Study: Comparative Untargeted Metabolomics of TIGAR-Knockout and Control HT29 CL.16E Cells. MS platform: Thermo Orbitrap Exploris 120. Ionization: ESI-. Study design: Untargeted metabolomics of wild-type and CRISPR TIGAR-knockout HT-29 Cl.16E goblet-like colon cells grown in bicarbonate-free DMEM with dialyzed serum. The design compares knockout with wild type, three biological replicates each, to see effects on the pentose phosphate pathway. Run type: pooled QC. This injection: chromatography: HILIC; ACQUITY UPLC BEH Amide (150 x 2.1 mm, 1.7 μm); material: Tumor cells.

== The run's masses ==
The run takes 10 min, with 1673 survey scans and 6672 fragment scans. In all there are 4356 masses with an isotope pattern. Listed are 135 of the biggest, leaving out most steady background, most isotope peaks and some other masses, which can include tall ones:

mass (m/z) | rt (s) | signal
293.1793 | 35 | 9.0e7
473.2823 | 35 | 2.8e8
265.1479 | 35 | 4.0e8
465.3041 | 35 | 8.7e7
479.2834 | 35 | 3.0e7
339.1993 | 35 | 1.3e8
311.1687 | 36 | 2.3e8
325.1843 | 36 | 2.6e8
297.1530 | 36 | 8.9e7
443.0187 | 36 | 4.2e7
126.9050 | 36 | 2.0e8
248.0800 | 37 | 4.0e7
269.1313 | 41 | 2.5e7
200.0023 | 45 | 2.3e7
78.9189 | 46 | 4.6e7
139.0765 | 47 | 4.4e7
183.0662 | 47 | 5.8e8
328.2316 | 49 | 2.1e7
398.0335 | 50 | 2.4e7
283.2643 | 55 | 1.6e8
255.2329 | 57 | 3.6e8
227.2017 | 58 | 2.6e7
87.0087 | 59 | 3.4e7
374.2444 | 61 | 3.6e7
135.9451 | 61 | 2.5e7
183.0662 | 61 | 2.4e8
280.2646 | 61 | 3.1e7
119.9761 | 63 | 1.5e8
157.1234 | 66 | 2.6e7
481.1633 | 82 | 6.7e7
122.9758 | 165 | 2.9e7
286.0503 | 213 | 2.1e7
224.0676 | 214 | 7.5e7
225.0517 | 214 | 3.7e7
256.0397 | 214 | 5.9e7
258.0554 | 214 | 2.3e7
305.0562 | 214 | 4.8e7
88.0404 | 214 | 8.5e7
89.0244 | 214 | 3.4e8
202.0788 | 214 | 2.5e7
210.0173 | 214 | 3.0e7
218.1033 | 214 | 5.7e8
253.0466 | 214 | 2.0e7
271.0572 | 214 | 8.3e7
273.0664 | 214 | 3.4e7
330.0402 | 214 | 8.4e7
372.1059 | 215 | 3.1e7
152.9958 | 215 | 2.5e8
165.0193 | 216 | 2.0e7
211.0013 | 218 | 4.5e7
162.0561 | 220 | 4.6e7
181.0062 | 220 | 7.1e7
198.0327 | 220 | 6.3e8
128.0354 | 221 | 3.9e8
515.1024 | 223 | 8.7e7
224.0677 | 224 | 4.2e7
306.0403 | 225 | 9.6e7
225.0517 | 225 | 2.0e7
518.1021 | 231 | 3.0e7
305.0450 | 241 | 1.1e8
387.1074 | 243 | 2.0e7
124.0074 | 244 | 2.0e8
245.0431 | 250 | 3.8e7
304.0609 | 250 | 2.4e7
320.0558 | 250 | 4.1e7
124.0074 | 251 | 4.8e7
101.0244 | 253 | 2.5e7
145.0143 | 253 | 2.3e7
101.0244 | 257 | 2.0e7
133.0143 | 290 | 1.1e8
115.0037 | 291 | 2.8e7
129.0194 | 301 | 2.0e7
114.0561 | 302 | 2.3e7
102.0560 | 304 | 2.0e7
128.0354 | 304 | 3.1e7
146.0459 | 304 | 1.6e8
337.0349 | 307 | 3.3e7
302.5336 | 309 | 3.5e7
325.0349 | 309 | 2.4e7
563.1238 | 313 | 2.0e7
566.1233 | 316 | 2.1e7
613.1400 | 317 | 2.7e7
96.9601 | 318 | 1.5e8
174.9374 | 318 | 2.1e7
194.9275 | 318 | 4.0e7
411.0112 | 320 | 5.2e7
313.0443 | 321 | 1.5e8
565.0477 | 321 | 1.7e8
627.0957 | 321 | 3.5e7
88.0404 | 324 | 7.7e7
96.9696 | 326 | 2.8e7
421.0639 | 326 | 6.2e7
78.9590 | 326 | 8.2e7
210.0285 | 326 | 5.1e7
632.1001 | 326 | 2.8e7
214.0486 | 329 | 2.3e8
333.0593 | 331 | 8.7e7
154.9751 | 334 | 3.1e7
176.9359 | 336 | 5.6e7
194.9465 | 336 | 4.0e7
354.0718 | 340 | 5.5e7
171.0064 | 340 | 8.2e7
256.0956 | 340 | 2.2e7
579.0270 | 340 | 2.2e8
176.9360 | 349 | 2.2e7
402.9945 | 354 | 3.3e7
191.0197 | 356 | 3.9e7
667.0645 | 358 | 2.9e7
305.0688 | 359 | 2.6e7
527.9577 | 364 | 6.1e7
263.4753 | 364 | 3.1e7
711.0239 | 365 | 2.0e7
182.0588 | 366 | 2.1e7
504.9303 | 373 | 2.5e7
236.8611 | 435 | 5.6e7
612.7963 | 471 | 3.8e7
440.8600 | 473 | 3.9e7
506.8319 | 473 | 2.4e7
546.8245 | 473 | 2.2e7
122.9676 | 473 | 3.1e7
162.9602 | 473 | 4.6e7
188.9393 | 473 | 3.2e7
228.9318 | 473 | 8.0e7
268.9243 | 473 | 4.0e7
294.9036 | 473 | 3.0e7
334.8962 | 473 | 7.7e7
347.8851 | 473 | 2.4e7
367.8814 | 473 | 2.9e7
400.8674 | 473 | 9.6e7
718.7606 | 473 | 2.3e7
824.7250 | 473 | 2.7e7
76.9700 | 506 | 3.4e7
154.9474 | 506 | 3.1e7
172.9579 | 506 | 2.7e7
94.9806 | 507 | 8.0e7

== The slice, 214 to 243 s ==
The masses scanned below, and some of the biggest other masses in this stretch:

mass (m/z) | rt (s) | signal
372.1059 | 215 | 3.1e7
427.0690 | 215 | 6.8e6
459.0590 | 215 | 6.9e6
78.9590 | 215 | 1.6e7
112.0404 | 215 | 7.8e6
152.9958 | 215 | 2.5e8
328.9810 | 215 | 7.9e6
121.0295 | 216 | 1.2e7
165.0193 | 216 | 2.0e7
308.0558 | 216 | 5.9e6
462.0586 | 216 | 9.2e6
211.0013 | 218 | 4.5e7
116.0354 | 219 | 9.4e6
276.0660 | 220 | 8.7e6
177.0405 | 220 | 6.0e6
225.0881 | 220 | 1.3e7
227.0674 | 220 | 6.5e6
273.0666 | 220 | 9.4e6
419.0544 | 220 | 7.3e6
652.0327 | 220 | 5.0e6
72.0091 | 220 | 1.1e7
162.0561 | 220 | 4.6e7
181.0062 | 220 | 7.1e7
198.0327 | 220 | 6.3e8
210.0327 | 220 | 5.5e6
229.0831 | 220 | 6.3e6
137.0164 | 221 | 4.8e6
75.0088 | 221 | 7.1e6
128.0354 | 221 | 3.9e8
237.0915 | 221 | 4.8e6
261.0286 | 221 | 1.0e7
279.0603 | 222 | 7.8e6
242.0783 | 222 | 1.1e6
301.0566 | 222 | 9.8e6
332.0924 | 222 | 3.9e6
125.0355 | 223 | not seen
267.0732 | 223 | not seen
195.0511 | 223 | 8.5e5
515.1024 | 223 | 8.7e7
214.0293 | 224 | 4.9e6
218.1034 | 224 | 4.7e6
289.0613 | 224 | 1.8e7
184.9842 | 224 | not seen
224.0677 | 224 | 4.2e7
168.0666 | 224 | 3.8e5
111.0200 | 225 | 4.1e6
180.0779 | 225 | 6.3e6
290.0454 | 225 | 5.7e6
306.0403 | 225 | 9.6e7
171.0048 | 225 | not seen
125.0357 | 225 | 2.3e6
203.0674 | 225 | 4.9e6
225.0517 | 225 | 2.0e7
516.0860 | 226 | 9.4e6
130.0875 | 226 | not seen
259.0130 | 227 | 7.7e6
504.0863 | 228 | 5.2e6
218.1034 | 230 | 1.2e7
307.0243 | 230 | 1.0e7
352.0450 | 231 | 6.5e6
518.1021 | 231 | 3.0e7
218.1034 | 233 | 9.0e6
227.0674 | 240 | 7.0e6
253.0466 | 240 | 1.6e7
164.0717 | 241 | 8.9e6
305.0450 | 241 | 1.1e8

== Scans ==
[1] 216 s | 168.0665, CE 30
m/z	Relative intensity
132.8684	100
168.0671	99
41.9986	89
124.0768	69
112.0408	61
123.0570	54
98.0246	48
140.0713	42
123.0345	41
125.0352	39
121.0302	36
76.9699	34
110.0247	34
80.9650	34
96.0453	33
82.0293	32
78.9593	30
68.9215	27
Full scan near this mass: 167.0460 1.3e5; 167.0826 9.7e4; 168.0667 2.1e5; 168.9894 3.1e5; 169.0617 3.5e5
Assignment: Ion formula probably C8H10NO3-. Confidence 0.72.
Annotated peaks:
41.9986: CNO-
82.0293: C4H4NO- (loss of C4H6O2)
96.0453: C5H6NO- (loss of C3H4O2)
98.0246: C4H4NO2- (loss of C4H6O)
110.0247: C5H4NO2- (loss of C3H6O)
112.0408: C5H6NO2- (loss of C3H4O)
121.0302: C7H5O2- (loss of CH5NO)
124.0768: C7H10NO- (loss of CO2)
140.0713: C7H10NO2- (loss of CO)
168.0671: C8H10NO3- precursor

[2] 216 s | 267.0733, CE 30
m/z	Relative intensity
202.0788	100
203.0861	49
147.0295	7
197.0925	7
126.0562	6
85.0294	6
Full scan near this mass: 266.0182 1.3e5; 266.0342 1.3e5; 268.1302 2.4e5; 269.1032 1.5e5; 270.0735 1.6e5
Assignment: Small ions: 126.0562 C6H8NO2-, 85.0294 C4H5O2-. No formula scored well. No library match.

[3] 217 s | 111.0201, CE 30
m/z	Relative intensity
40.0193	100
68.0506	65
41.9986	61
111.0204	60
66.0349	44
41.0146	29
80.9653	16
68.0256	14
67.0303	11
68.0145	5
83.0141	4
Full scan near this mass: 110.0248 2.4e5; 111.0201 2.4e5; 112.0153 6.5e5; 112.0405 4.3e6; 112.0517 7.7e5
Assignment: C4H3N2O2-; most likely C4H4N2O2 as [M-H]-. No structure assigned. Confidence 1.00.
Annotated peaks:
40.0193: C2H2N- (loss of C2HNO2)
41.9986: CNO- (loss of C3H3NO)
67.0303: C3H3N2- (loss of CO2)
68.0145: C3H2NO- (loss of HNCO)
111.0204: C4H3N2O2- precursor

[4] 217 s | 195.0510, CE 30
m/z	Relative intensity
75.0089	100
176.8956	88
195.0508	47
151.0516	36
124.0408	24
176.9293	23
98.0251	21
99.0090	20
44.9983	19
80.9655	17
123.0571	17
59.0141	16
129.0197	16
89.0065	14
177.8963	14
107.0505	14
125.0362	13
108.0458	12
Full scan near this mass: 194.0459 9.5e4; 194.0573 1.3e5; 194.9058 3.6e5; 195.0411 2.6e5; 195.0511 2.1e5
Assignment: Tentatively Gluconic acid, O=C(O)C(O)C(O)C(O)C(O)CO or a related isomer (C6H12O7, [M-H]-). The spectrum may be mixed.

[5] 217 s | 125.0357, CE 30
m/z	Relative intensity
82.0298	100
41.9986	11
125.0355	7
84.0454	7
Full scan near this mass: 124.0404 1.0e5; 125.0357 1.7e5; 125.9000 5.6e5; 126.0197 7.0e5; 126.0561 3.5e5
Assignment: C5H5N2O2-; most likely C5H6N2O2 as [M-H]-. No structure assigned. Confidence 0.98.
Annotated peaks:
41.9986: CNO- (loss of C4H5NO)
82.0298: C4H4NO- (loss of HNCO)
125.0355: C5H5N2O2- precursor
Candidates for C5H6N2O2 [M-H]-, with the chance of each:
Thymine, Cc1cnc(O)nc1O 31%
4-ethenyl-5-hydroxy-1,3-dihydroimidazol-2-one, C=Cc1[nH]c(=O)[nH]c1O 8%
something else 61%

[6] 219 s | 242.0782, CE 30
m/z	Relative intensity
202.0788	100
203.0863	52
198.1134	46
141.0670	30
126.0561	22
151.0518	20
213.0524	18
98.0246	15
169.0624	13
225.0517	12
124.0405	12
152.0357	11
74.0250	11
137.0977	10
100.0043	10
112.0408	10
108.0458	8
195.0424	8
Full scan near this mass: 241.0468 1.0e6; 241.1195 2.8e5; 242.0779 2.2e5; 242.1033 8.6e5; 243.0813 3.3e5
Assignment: Small ions: 141.0670 C6H9N2O2-, 126.0561 C6H8NO2-, 124.0405 C6H6NO2-, 112.0408 C5H6NO2-, 108.0458 C6H6NO-, 100.0043 C3H2NO3-, 98.0246 C4H4NO2-, 74.0250 C2H4NO2-. No formula scored well. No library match. The spectrum may be mixed.

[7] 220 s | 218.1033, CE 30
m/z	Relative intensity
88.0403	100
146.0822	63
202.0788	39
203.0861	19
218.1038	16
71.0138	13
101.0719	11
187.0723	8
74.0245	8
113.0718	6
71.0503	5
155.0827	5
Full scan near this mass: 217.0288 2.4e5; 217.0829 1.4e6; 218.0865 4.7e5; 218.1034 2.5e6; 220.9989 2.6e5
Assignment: C9H16NO5-; most likely C9H17NO5 as [M-H]-. No structure assigned. Confidence 0.95.
Annotated peaks:
71.0138: C3H3O2-
71.0503: C4H7O-
74.0245: C2H4NO2-
88.0403: C3H6NO2-
146.0822: C6H12NO3- (loss of C3H4O2)
218.1038: C9H16NO5- precursor

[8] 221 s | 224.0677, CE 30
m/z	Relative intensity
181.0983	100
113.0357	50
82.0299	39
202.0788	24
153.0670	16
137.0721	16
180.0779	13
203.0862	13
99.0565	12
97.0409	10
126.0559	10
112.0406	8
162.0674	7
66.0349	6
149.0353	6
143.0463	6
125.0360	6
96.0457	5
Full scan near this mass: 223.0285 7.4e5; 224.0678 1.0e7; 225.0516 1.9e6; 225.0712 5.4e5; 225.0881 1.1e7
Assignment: C9H10N3O4-; most likely C9H11N3O4 as [M-H]-. No structure assigned. Confidence 0.82.
Annotated peaks:
66.0349: C4H4N-
82.0299: C4H4NO-
96.0457: C5H6NO-
97.0409: C4H5N2O-
99.0565: C4H7N2O-
112.0406: C5H6NO2-
113.0357: C4H5N2O2-
125.0360: C5H5N2O2- (loss of C4H5NO2)
126.0559: C6H8NO2- (loss of C3H2N2O2)
137.0721: C7H9N2O- (loss of C2HNO3)
143.0463: C5H7N2O3- (loss of C4H3NO)
149.0353: C7H5N2O2- (loss of C2H5NO2)
153.0670: C7H9N2O2- (loss of C2HNO2)
162.0674: C8H8N3O- (loss of CH2O3)
180.0779: C8H10N3O2- (loss of CO2)

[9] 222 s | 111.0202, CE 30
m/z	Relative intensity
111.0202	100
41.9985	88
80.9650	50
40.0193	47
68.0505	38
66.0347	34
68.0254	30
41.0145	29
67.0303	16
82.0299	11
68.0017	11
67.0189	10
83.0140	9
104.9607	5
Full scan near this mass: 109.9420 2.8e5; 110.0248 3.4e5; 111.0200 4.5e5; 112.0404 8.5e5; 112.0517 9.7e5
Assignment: C4H3N2O2-; most likely C4H4N2O2 as [M-H]-. No structure assigned. Confidence 1.00.
Annotated peaks:
40.0193: C2H2N- (loss of C2HNO2)
41.9985: CNO- (loss of C3H3NO)
67.0303: C3H3N2- (loss of CO2)
68.0017: C2N2O-•
111.0202: C4H3N2O2- precursor

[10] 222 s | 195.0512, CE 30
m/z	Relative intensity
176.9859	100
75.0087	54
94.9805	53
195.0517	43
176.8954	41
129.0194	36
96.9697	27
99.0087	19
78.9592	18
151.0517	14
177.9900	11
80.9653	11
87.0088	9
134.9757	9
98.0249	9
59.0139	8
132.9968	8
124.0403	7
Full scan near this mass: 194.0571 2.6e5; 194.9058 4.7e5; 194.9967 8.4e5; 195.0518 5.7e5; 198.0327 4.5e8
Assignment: Ion formula C6H11O7-; adduct and structure open. Much of the strong signal is not assigned to this ion. The spectrum may be mixed.

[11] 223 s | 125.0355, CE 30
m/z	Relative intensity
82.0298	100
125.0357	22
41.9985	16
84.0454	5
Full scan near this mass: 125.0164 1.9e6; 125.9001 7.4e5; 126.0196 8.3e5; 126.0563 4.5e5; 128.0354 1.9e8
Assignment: C5H5N2O2-; most likely C5H6N2O2 as [M-H]-. No structure assigned. Confidence 0.94.
Annotated peaks:
41.9985: CNO- (loss of C4H5NO)
82.0298: C4H4NO- (loss of HNCO)
125.0357: C5H5N2O2- precursor

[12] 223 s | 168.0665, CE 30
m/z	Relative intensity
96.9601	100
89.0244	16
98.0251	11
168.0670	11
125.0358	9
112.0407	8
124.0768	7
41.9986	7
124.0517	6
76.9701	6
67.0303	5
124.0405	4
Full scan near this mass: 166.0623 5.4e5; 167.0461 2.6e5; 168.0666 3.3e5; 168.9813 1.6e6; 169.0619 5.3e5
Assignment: Ion formula probably C8H10NO3-. This scan alone may not settle the call. Much of the strong signal is not assigned to this ion.

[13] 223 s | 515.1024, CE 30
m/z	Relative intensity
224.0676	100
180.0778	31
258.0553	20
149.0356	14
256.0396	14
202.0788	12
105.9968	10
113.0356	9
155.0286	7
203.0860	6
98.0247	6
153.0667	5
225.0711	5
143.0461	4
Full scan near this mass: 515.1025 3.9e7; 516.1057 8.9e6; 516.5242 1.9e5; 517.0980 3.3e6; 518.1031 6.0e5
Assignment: C18H23N6O8S2-; most likely C18H24N6O8S2 as [M-H]-. No structure assigned. Confidence 0.78.
Annotated peaks:
98.0247: C4H4NO2-
105.9968: C2H4NO2S-
113.0356: C4H5N2O2-
143.0461: C5H7N2O3-
149.0356: C7H5N2O2-
153.0667: C7H9N2O2-
155.0286: C6H7N2OS-
180.0778: C8H10N3O2-
224.0676: C9H10N3O4-
Candidates for C18H24N6O8S2 [M-H]-, with the chance of each:
N#CCCC(=O)NC(CSSCC(NC(=O)CCC#N)C(=O)NCC(=O)O)C(=O)NCC(=O)O (in silico) 13%
something else 87%

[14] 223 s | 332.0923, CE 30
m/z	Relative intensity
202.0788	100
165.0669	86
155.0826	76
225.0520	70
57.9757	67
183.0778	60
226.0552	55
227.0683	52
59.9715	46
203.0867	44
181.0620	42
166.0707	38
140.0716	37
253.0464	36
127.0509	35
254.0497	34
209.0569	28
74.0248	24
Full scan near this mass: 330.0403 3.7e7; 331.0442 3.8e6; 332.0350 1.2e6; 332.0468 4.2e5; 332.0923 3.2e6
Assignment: Small ions: 155.0826 C7H11N2O2-, 140.0716 C7H10NO2-, 127.0509 C5H7N2O2-, 74.0248 C2H4NO2-. No formula scored well. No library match.

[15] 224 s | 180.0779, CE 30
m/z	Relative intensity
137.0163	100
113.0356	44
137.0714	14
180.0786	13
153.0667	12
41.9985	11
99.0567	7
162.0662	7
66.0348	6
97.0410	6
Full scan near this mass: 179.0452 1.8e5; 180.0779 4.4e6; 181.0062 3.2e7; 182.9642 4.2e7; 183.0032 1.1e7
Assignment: Elutes with scan 8, which has this ion among its fragments, so it may be a piece broken off in the ion source. Without that clue: C8H10N3O2-; most likely C8H11N3O2 as [M-H]-. No structure assigned. Much of the strong signal is not assigned to this ion.

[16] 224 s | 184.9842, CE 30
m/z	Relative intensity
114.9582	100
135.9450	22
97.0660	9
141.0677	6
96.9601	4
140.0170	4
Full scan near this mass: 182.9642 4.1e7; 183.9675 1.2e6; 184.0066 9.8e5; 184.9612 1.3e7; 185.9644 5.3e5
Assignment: Likely inorganic or metal-containing ion. Confidence 0.80.

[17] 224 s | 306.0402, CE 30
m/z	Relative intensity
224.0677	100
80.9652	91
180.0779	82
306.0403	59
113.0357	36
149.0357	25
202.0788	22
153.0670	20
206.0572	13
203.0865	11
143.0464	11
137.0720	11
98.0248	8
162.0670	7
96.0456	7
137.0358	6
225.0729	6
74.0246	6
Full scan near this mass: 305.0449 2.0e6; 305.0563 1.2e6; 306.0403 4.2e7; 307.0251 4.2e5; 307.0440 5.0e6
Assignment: Tentatively N#CCCC(=O)NC(CS(=O)(=O)O)C(=O)NCC(=O)O or a related isomer (C9H13N3O7S, [M-H]-). Confidence 0.51. Likely class: Carboxylic acids and derivatives.
Annotated peaks:
74.0246: C2H4NO2-
80.9652: HO3S-
96.0456: C5H6NO-
98.0248: C4H4NO2-
113.0357: C4H5N2O2-
137.0358: C6H5N2O2-
137.0720: C7H9N2O-
143.0464: C5H7N2O3-
149.0357: C7H5N2O2-
153.0670: C7H9N2O2-
162.0670: C8H8N3O-
180.0779: C8H10N3O2-
206.0572: C9H8N3O3-
224.0677: C9H10N3O4- (loss of H2O3S)
306.0403: C9H12N3O7S- precursor

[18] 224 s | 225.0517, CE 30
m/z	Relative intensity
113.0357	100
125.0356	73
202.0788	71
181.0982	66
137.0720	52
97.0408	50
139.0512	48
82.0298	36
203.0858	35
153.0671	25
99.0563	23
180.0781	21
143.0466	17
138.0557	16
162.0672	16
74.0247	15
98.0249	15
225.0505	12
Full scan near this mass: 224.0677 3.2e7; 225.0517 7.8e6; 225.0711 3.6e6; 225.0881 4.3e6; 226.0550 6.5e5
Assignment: Ion formula probably C9H9N2O5-. Confidence 0.79. The spectrum may be mixed.
Annotated peaks:
74.0247: C2H4NO2-
82.0298: C4H4NO-
97.0408: C4H5N2O-
98.0249: C4H4NO2-
113.0357: C4H5N2O2-
125.0356: C5H5N2O2-
137.0720: C7H9N2O- (loss of C2O4)
138.0557: C7H8NO2- (loss of C2HNO3)
139.0512: C6H7N2O2- (loss of C3H2O3)
143.0466: C5H7N2O3- (loss of C4H2O2)
153.0671: C7H9N2O2- (loss of C2O3)
225.0505: C9H9N2O5- precursor

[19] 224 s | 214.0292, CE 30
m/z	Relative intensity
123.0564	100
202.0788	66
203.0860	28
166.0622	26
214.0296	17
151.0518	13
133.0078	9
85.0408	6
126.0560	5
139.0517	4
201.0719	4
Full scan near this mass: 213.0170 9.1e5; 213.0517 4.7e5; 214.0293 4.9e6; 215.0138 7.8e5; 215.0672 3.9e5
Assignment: Ion formula probably C7H8N3O3S-. Confidence 0.51.
Annotated peaks:
85.0408: C3H5N2O-
123.0564: C6H7N2O- (loss of CHNO2S)
126.0560: C6H8NO2- (loss of CN2OS)
133.0078: C3H5N2O2S- (loss of C4H3NO)
139.0517: C6H7N2O2- (loss of CHNOS)
151.0518: C7H7N2O2- (loss of HNOS)
166.0622: C7H8N3O2- (loss of OS)
214.0296: C7H8N3O3S- precursor

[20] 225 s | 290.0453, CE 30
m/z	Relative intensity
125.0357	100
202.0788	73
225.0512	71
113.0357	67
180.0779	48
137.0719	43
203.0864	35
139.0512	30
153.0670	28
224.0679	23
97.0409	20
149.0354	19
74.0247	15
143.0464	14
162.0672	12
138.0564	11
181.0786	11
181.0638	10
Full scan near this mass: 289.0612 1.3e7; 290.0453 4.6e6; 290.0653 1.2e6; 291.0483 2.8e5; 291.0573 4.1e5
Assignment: Small ions: 153.0670 C7H9N2O2-, 143.0464 C5H7N2O3-, 139.0512 C6H7N2O2-, 138.0564 C7H8NO2-, 137.0719 C7H9N2O-, 125.0357 C5H5N2O2-, 113.0357 C4H5N2O2-, 97.0409 C4H5N2O-, 74.0247 C2H4NO2-. No formula scored well. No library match.

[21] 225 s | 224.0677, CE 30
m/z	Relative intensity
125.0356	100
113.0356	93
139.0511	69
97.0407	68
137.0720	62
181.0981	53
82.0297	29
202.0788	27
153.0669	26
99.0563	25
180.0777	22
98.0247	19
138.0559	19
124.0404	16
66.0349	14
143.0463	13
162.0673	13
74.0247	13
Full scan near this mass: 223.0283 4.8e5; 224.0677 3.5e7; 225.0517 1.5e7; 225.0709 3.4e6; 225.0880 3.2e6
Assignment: Elutes with scan 17, which has this ion among its fragments, so it may be a piece broken off in the ion source. From this scan alone: C9H10N3O4-; most likely C9H11N3O4 as [M-H]-. No structure assigned. Confidence 0.82.
Annotated peaks:
66.0349: C4H4N-
74.0247: C2H4NO2-
82.0297: C4H4NO-
97.0407: C4H5N2O-
98.0247: C4H4NO2-
99.0563: C4H7N2O-
113.0356: C4H5N2O2-
124.0404: C6H6NO2-
125.0356: C5H5N2O2- (loss of C4H5NO2)
137.0720: C7H9N2O- (loss of C2HNO3)
138.0559: C7H8NO2- (loss of C2H2N2O2)
139.0511: C6H7N2O2- (loss of C3H3NO2)
143.0463: C5H7N2O3- (loss of C4H3NO)
153.0669: C7H9N2O2- (loss of C2HNO2)
162.0673: C8H8N3O- (loss of CH2O3)
180.0777: C8H10N3O2- (loss of CO2)

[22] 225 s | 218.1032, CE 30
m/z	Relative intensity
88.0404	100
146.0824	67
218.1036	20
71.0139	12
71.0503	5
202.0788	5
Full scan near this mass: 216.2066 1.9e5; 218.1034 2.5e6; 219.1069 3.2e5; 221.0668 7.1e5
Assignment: Level 2: pantothenic acid | C9H17NO5 | [M-H]- | OC(=O)CCNC(=O)C(O)C(C)(C)CO. (Organic oxygen compounds > Organooxygen compounds).
Annotated peaks:
71.0139: C3H3O2-
71.0503: C4H7O- (*C(C)(C)CO)
88.0404: C3H6NO2-
146.0824: C6H12NO3- (*NC(=O)C(O)C(C)(C)CO)
218.1036: C9H16NO5- precursor

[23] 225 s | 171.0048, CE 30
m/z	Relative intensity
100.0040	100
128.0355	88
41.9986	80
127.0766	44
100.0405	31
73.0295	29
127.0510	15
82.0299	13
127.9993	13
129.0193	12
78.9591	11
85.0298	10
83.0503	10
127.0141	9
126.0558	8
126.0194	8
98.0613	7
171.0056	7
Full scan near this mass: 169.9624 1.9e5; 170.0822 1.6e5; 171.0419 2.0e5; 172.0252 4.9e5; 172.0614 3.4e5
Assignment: C5H3N2O5-; most likely C5H4N2O5 as [M-H]-. No structure assigned.

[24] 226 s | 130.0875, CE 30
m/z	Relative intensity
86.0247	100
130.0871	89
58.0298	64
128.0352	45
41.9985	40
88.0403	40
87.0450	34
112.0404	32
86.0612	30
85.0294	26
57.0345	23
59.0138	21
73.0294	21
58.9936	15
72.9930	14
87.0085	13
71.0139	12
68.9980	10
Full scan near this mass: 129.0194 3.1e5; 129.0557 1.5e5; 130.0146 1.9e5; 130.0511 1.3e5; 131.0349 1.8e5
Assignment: Ion formula C6H12NO2-; adduct and structure open. Confidence 0.99.
Annotated peaks:
41.9985: CNO- (loss of C5H12O)
57.0345: C3H5O- (loss of C3H7NO)
58.0298: C2H4NO- (loss of C4H8O)
59.0138: C2H3O2- (loss of C4H9N)
68.9980: C3HO2-
71.0139: C3H3O2- (loss of C3H9N)
73.0294: C3H5O2- (loss of C3H7N)
85.0294: C4H5O2- (loss of C2H7N)
86.0247: C3H4NO2- (loss of C3H8)
86.0612: C4H8NO- (loss of C2H4O)
87.0450: C4H7O2- (loss of C2H5N)
88.0403: C3H6NO2- (loss of C3H6)
130.0871: C6H12NO2- precursor

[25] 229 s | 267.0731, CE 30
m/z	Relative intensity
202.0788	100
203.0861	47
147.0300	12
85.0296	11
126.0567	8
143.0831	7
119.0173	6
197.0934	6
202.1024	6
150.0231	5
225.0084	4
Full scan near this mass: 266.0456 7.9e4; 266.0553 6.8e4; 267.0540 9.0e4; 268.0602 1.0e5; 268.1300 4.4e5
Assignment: Small ions: 147.0300 C5H7O5-, 85.0296 C4H5O2-. No formula scored well. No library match.

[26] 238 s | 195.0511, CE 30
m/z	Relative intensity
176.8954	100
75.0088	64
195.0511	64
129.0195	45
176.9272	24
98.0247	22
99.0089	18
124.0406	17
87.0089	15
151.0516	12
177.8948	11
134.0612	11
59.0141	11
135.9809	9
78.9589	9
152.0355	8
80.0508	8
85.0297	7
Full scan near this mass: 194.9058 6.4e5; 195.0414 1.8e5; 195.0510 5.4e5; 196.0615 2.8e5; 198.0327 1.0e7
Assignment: Ion formula C6H11O7-; adduct and structure open. The spectrum may be mixed.

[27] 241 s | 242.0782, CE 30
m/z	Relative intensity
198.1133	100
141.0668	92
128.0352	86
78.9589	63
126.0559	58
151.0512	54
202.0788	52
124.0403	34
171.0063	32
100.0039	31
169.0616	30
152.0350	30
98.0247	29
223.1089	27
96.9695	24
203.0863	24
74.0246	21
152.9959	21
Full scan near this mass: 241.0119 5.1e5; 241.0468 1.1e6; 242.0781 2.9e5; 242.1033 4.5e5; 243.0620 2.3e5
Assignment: Ion formula probably C9H12N3O5-. Confidence 0.78. The spectrum may be mixed.
Annotated peaks:
74.0246: C2H4NO2-
98.0247: C4H4NO2-
100.0039: C3H2NO3-
124.0403: C6H6NO2-
126.0559: C6H8NO2-
128.0352: C5H6NO3-
141.0668: C6H9N2O2-
151.0512: C7H7N2O2- (loss of C2H5NO3)
152.0350: C7H6NO3- (loss of C2H6N2O2)
169.0616: C7H9N2O3- (loss of C2H3NO2)

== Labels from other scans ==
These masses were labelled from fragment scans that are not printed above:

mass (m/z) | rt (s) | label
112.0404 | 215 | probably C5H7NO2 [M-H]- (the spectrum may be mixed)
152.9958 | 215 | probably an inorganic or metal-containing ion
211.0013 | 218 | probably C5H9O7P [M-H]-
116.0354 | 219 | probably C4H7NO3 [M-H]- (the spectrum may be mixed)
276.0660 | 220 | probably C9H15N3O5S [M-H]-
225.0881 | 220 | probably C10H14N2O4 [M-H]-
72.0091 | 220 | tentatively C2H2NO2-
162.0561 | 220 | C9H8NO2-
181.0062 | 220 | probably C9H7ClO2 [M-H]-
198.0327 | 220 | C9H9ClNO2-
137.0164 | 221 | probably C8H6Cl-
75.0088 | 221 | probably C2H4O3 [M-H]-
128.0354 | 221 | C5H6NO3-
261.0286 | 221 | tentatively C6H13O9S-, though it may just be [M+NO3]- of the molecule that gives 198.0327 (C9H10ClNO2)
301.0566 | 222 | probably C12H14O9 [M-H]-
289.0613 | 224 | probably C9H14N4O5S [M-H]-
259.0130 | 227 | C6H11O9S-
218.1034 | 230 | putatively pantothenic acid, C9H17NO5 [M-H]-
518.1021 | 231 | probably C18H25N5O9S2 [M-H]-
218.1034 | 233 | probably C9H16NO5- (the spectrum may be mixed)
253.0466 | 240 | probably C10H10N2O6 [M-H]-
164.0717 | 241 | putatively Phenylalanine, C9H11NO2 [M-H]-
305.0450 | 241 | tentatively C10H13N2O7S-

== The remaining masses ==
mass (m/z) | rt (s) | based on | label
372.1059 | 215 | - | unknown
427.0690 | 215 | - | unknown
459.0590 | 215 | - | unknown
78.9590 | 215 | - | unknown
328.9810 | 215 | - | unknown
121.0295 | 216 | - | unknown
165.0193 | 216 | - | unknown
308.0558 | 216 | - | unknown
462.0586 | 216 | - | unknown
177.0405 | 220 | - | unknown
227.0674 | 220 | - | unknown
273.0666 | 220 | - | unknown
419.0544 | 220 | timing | probably [2M+Na-2H]- of the molecule that gives 198.0327 (C9H10ClNO2)
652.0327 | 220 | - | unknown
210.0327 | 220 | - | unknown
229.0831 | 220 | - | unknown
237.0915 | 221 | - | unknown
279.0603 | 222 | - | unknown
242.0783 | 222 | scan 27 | tentatively C9H12N3O5- (the spectrum may be mixed)
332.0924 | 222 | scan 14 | unknown
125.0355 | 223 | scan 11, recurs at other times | probably C5H6N2O2 [M-H]- (not in the survey scan, so doubtful) (perhaps background, or a peak's tail)
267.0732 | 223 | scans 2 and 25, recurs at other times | unknown (perhaps background, or a peak's tail)
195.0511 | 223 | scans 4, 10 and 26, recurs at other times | tentatively Gluconic acid or an isomer, C6H12O7 [M-H]- (the spectrum may be mixed) (perhaps background, or a peak's tail)
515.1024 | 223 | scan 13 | probably C18H24N6O8S2 [M-H]-
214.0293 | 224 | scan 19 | tentatively C7H8N3O3S-
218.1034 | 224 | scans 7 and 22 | putatively pantothenic acid, C9H17NO5 [M-H]-
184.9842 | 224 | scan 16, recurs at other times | probably an inorganic or metal-containing ion (not in the survey scan, so doubtful) (perhaps background, or a peak's tail)
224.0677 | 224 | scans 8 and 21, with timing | C9H10N3O4-, probably an in-source fragment of the molecule that gives 306.0403 (tentatively N#CCCC(=O)NC(CS(=O)(=O)O)C(=O)NCC(=O)O or an isomer)
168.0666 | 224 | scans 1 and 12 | tentatively C8H10NO3-
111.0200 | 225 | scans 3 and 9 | probably C4H4N2O2 [M-H]-
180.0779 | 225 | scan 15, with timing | C8H10N3O2-, probably an in-source fragment of the molecule that gives 306.0403 (tentatively N#CCCC(=O)NC(CS(=O)(=O)O)C(=O)NCC(=O)O or an isomer)
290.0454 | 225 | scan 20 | unknown
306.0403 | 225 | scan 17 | tentatively N#CCCC(=O)NC(CS(=O)(=O)O)C(=O)NCC(=O)O or an isomer, C9H13N3O7S [M-H]-
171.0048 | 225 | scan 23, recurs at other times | probably C5H4N2O5 [M-H]- (not in the survey scan, so doubtful) (perhaps background, or a peak's tail)
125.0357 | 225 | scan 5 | probably C5H6N2O2 [M-H]-
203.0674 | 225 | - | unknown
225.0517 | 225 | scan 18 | tentatively C9H9N2O5- (the spectrum may be mixed)
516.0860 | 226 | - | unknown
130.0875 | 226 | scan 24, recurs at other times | C6H12NO2- (not in the survey scan, so doubtful) (perhaps background, or a peak's tail)
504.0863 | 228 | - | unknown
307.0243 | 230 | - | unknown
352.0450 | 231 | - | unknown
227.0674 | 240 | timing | probably [M+NO3]- of the molecule that gives 164.0717 (putatively Phenylalanine)

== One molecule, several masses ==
- At 220 s, 2 masses probably come from one molecule, C9H10ClNO2: 198.0327 [M-H]- and 419.0544 [2M+Na-2H]-.
- At 225 s, 3 masses probably come from one molecule, tentatively N#CCCC(=O)NC(CS(=O)(=O)O)C(=O)NCC(=O)O or an isomer (C9H13N3O7S): 306.0403 [M-H]-, 180.0779 fragment and 224.0677 fragment.
- At 241 s, 2 masses probably come from one molecule, putatively Phenylalanine (C9H11NO2): 164.0717 [M-H]- and 227.0674 [M+NO3]-.